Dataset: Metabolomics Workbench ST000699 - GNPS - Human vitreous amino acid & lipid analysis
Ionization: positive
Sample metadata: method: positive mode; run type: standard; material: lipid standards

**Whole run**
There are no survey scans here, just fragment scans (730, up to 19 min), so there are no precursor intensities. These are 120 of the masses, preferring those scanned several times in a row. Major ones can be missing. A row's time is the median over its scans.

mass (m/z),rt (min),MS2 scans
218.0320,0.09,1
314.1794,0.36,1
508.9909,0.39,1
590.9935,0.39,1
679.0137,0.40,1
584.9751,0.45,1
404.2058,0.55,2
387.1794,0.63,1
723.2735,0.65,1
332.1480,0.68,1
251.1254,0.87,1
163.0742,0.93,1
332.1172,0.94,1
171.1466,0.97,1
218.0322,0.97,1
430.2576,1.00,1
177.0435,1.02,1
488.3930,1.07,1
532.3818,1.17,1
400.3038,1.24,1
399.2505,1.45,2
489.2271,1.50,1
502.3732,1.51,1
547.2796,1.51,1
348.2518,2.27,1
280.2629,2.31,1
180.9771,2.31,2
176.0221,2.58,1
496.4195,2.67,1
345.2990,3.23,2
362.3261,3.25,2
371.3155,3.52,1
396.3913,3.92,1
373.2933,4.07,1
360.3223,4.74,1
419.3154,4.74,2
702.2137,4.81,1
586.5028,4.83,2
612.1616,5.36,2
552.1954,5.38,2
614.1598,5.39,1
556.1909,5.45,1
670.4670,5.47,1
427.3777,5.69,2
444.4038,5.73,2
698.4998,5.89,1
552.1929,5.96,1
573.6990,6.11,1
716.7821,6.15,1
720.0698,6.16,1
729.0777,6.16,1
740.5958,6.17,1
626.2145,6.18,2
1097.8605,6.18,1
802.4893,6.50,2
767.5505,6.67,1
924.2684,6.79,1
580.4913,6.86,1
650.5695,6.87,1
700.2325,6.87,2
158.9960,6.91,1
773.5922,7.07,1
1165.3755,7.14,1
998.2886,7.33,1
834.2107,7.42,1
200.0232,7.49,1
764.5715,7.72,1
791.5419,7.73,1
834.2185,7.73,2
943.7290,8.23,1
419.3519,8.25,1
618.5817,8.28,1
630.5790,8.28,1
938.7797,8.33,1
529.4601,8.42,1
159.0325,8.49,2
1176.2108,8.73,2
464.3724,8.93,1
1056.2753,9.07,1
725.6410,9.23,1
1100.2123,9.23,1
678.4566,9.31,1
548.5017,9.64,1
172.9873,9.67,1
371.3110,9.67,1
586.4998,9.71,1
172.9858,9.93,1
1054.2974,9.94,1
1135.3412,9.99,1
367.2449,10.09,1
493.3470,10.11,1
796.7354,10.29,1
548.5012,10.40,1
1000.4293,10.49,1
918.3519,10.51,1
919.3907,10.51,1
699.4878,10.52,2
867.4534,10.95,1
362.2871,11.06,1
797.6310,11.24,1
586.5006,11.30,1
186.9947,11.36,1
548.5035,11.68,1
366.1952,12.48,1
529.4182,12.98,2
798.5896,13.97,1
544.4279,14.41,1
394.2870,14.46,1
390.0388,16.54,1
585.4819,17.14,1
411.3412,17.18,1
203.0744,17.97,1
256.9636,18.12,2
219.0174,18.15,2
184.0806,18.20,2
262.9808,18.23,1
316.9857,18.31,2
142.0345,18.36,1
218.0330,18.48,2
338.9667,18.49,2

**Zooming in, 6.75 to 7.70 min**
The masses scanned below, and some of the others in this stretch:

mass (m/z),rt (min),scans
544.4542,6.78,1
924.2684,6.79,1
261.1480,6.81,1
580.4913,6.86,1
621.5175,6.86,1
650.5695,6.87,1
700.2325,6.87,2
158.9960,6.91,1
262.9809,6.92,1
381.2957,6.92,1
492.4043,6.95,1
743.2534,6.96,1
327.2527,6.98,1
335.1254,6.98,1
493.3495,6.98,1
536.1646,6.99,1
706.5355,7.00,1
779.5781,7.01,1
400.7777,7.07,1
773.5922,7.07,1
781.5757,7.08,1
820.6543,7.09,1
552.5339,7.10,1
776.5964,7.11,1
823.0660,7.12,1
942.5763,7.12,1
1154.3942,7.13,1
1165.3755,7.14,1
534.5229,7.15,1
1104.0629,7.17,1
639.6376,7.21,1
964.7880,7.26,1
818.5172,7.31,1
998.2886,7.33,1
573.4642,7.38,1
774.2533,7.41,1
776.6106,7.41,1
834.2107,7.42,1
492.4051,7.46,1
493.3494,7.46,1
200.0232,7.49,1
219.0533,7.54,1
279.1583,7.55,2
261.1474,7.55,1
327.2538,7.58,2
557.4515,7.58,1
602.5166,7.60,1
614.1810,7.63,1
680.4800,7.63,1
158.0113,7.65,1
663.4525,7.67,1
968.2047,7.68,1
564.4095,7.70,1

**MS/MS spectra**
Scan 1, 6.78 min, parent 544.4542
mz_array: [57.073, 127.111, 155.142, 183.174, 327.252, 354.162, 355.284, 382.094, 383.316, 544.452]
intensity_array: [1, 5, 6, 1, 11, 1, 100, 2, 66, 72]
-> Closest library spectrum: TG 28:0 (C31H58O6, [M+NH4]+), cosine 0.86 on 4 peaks; too weak to name it. Ranked ion formulas (unconfirmed): C31H62NO6+, score 0.68. Under C31H62NO6+: fragments: 383.316 C23H43O4+, 355.284 C21H39O4+, 327.252 C19H35O4+, 155.142 C10H19O+, 127.111 C8H15O+.

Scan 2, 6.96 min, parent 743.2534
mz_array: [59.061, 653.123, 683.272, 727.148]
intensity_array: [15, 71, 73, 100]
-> Ion formula probably C36H40N4NaO12+.

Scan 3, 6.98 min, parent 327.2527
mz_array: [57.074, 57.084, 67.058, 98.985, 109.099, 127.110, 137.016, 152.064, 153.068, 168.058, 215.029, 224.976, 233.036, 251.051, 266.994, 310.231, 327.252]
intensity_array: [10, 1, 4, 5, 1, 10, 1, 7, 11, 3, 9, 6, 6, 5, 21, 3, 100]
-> Ion formula probably C19H35O4+. This spectrum alone may not be enough to confirm it.

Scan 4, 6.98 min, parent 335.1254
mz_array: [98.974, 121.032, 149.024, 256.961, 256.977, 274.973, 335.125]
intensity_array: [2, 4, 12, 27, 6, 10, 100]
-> Ion formula probably C19H20NaO4+.

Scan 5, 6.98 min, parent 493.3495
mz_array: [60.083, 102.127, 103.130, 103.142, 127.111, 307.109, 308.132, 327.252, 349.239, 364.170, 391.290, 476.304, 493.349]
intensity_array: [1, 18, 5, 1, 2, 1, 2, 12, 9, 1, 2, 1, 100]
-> The ion is C27H50NaO6+. This scan alone may not settle the call.

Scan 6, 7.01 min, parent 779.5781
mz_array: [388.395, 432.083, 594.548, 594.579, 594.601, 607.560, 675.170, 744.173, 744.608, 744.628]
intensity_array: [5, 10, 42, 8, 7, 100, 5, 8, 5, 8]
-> Likely formula C42H83O10P ([M+H]+, ion C42H84O10P+). This scan alone may not settle the call. Confidence 0.75.

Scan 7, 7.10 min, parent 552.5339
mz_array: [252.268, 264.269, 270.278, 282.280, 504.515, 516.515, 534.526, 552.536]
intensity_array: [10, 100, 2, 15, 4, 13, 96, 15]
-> Level 3: Cer 18:1;O2/17:0 | C35H69NO3 | [M+H]+.
Assigned peaks: 252.268 = C17H34N+; 264.269 = C18H34N+; 282.280 = C18H36NO+; 516.515 = C35H66NO+; 534.526 = C35H68NO2+; 552.536 = C35H70NO3+ precursor

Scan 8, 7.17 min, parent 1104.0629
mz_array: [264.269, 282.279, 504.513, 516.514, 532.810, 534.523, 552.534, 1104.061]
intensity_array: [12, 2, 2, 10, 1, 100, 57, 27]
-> Appears at about the same time as scan 7, and the two masses fit one molecule, C35H69NO3, as [M+H]+ there and [2M+H]+ here. That would make the ion C70H139N2O6+.

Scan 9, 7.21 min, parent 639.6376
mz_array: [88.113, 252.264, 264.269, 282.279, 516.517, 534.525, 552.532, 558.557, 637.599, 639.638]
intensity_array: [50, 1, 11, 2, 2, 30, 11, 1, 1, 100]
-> Ranked ion formulas (unconfirmed): C40H83N2O3+, score 0.51. If right, neutral C40H82N2O3, [M+H]+. Under C40H83N2O3+: fragment formulas: 552.532 C35H70NO3+, 264.269 C18H34N+, 88.113 C5H14N+.

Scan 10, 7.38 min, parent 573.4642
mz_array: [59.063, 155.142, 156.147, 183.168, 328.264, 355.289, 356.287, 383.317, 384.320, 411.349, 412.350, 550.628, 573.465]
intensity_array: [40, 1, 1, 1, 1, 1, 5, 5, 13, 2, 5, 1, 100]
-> Ion formula probably C35H66KO3+. This ion alone may not settle the call.

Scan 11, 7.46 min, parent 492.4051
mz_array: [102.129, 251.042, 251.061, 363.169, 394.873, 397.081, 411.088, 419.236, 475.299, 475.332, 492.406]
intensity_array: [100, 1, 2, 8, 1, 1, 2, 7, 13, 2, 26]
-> Ion formula probably C30H54NO4+. This scan alone may not settle the call. Confidence 0.71.
Assigned peaks: 102.129 = C6H16N+; 492.406 = C30H54NO4+ precursor

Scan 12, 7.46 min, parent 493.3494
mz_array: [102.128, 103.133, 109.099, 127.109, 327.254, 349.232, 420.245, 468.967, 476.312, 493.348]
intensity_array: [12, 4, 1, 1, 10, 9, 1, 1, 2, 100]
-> The ion is C27H50NaO6+.

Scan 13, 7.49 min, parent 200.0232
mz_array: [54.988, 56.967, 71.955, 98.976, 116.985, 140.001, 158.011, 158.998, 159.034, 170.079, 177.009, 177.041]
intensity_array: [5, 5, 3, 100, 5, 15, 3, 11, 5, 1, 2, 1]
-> Reads as calcium adduct ion (CaC6H10NO4+). Confidence 0.80.

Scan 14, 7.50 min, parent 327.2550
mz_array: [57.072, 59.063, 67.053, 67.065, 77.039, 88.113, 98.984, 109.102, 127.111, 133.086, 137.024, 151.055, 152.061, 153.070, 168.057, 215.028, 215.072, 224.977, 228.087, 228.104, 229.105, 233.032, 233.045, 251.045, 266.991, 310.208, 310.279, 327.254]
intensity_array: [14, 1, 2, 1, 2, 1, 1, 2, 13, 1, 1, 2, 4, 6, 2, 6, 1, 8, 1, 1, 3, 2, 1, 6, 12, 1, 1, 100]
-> Fragments with one fitting formula: 109.102 C8H13+, 88.113 C5H14N+, 77.039 C6H5+.

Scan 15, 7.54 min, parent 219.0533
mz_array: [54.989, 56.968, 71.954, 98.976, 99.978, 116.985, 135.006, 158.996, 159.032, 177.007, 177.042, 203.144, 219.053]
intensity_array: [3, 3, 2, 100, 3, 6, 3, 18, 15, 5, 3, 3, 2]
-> Reads as metal adduct ion. Confidence 0.60.

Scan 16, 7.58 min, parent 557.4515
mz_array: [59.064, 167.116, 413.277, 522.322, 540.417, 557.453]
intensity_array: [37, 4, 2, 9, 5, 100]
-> The ion is C31H61N2O6+. This ion alone may not settle the call.

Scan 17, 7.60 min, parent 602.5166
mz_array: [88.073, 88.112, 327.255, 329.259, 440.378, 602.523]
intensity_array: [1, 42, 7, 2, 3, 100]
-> Ion formula probably C35H70NO6+. The selected precursor is its M+2 isotope peak. Confidence 0.85.

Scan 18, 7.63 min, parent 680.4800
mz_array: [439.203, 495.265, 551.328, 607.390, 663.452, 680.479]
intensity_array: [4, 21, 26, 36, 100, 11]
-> Likely Tris(2,4-di-tert-butylphenyl)phosphate, CC(C)(C)c1ccc(OP(=O)(Oc2ccc(C(C)(C)C)cc2C(C)(C)C)Oc2ccc(C(C)(C)C)cc2C(C)(C)C)c(C(C)(C)C)c1 or a close isomer (C42H63O4P, [M+NH4]+). Confidence 0.78.
Assigned peaks: 439.203 = C26H32O4P+; 495.265 = C30H40O4P+; 551.328 = C34H48O4P+; 607.390 = C38H56O4P+; 663.452 = C42H64O4P+; 680.479 = C42H67NO4P+ precursor
Ranked candidates for C42H63O4P [M+NH4]+: Tris(2,4-di-tert-butylphenyl)phosphate, CC(C)(C)c1ccc(OP(=O)(Oc2ccc(C(C)(C)C)cc2C(C)(C)C)Oc2ccc(C(C)(C)C)cc2C(C)(C)C)c(C(C)(C)C)c1, p=49%; tris(3,5-ditert-butylphenyl) phosphate, CC(C)(C)c1cc(OP(=O)(Oc2cc(C(C)(C)C)cc(C(C)(C)C)c2)Oc2cc(C(C)(C)C)cc(C(C)(C)C)c2)cc(C(C)(C)C)c1, p=4%; other, p=47%

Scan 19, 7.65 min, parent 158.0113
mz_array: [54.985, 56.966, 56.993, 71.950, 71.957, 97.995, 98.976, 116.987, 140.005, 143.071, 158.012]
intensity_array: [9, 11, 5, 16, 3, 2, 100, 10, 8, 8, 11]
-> Reads as inorganic or metal-containing ion. Confidence 0.80.

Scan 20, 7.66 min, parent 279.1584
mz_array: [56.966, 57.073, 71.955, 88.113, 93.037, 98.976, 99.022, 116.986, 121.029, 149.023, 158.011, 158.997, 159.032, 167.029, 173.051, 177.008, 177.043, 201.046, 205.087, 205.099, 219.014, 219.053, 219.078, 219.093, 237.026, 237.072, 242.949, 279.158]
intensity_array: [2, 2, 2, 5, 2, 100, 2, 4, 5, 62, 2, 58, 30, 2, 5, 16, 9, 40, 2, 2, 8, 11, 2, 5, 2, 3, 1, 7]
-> Reads as calcium adduct ion (CaC10H27N2O4+). Confidence 0.73.

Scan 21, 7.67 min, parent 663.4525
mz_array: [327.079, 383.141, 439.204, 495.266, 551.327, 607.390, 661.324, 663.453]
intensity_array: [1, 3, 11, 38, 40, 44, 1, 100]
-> Elutes with scan 18, and the two masses fit one molecule, C42H63O4P, as [M+NH4]+ there and [M+H]+ here. Putatively Tris(2,4-di-tert-butylphenyl)phosphate (C42H63O4P, [M+H]+): CC(C)(C)c1ccc(OP(=O)(Oc2ccc(C(C)(C)C)cc2C(C)(C)C)Oc2ccc(C(C)(C)C)cc2C(C)(C)C)c(C(C)(C)C)c1.
Assigned peaks: 383.141 = C22H24O4P+; 439.204 = C26H32O4P+; 495.266 = C30H40O4P+; 551.327 = C34H48O4P+; 607.390 = C38H56O4P+; 663.453 = C42H64O4P+ precursor

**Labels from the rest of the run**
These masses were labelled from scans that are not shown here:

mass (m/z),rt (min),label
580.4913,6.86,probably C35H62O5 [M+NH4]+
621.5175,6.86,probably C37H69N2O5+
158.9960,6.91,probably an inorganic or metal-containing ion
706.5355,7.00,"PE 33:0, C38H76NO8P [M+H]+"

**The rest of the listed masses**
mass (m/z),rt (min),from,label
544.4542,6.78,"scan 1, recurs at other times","not assigned (perhaps background, or a peak's tail)"
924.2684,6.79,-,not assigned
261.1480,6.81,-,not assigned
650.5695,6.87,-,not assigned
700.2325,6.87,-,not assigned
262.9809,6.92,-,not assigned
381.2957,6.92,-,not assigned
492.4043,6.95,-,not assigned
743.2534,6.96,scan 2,tentatively C36H40N4NaO12+
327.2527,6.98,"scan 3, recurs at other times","tentatively C19H35O4+ (perhaps background, or a peak's tail)"
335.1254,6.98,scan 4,tentatively C19H20NaO4+
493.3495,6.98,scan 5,probably C27H50NaO6+
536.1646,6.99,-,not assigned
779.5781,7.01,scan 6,probably C42H83O10P [M+H]+
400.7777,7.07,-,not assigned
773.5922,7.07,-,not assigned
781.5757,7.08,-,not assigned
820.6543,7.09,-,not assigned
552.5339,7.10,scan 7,"Cer 18:1;O2/17:0, C35H69NO3 [M+H]+"
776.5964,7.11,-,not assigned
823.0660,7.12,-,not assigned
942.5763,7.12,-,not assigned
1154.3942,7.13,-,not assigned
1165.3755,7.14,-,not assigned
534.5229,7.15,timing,probably [M+H-H2O]+ of the molecule that gives 552.5339 (Cer 18:1;O2/17:0)
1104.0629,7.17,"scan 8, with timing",probably [2M+H]+ of the molecule that gives 552.5339 (Cer 18:1;O2/17:0)
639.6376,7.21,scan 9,not assigned
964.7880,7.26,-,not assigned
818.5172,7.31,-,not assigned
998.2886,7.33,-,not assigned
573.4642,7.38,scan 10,tentatively C35H66KO3+
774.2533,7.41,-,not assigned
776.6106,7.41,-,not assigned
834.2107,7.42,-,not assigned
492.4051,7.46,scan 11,tentatively C30H54NO4+
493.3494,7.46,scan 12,probably C27H50NaO6+
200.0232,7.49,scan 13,probably a calcium adduct ion
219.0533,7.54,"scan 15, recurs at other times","probably a metal adduct ion (perhaps background, or a peak's tail)"
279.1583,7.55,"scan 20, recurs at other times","probably a calcium adduct ion (perhaps background, or a peak's tail)"
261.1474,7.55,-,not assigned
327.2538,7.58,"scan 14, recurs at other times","not assigned (perhaps background, or a peak's tail)"
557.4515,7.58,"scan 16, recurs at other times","probably C31H61N2O6+ (perhaps background, or a peak's tail)"
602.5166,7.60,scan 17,perhaps an isotope peak of C35H70NO6+
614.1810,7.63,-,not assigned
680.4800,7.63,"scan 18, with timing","probably [M+NH4]+ of the molecule that gives 663.4525 (putatively Tris(2,4-di-tert-butylphenyl)phosphate), usually a lab contaminant"
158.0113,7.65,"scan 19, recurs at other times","probably an inorganic or metal-containing ion (perhaps background, or a peak's tail)"
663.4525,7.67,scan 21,"putatively Tris(2,4-di-tert-butylphenyl)phosphate, C42H63O4P [M+H]+, usually a lab contaminant"
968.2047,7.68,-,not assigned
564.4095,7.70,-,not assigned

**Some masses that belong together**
- At 7.10 min, 3 masses probably come from one molecule, Cer 18:1;O2/17:0 (C35H69NO3): 552.5339 [M+H]+, 534.5229 [M+H-H2O]+ and 1104.0629 [2M+H]+.
- At 7.67 min, 2 masses probably come from one molecule, putatively Tris(2,4-di-tert-butylphenyl)phosphate (C42H63O4P), usually a lab contaminant: 663.4525 [M+H]+ and 680.4800 [M+NH4]+.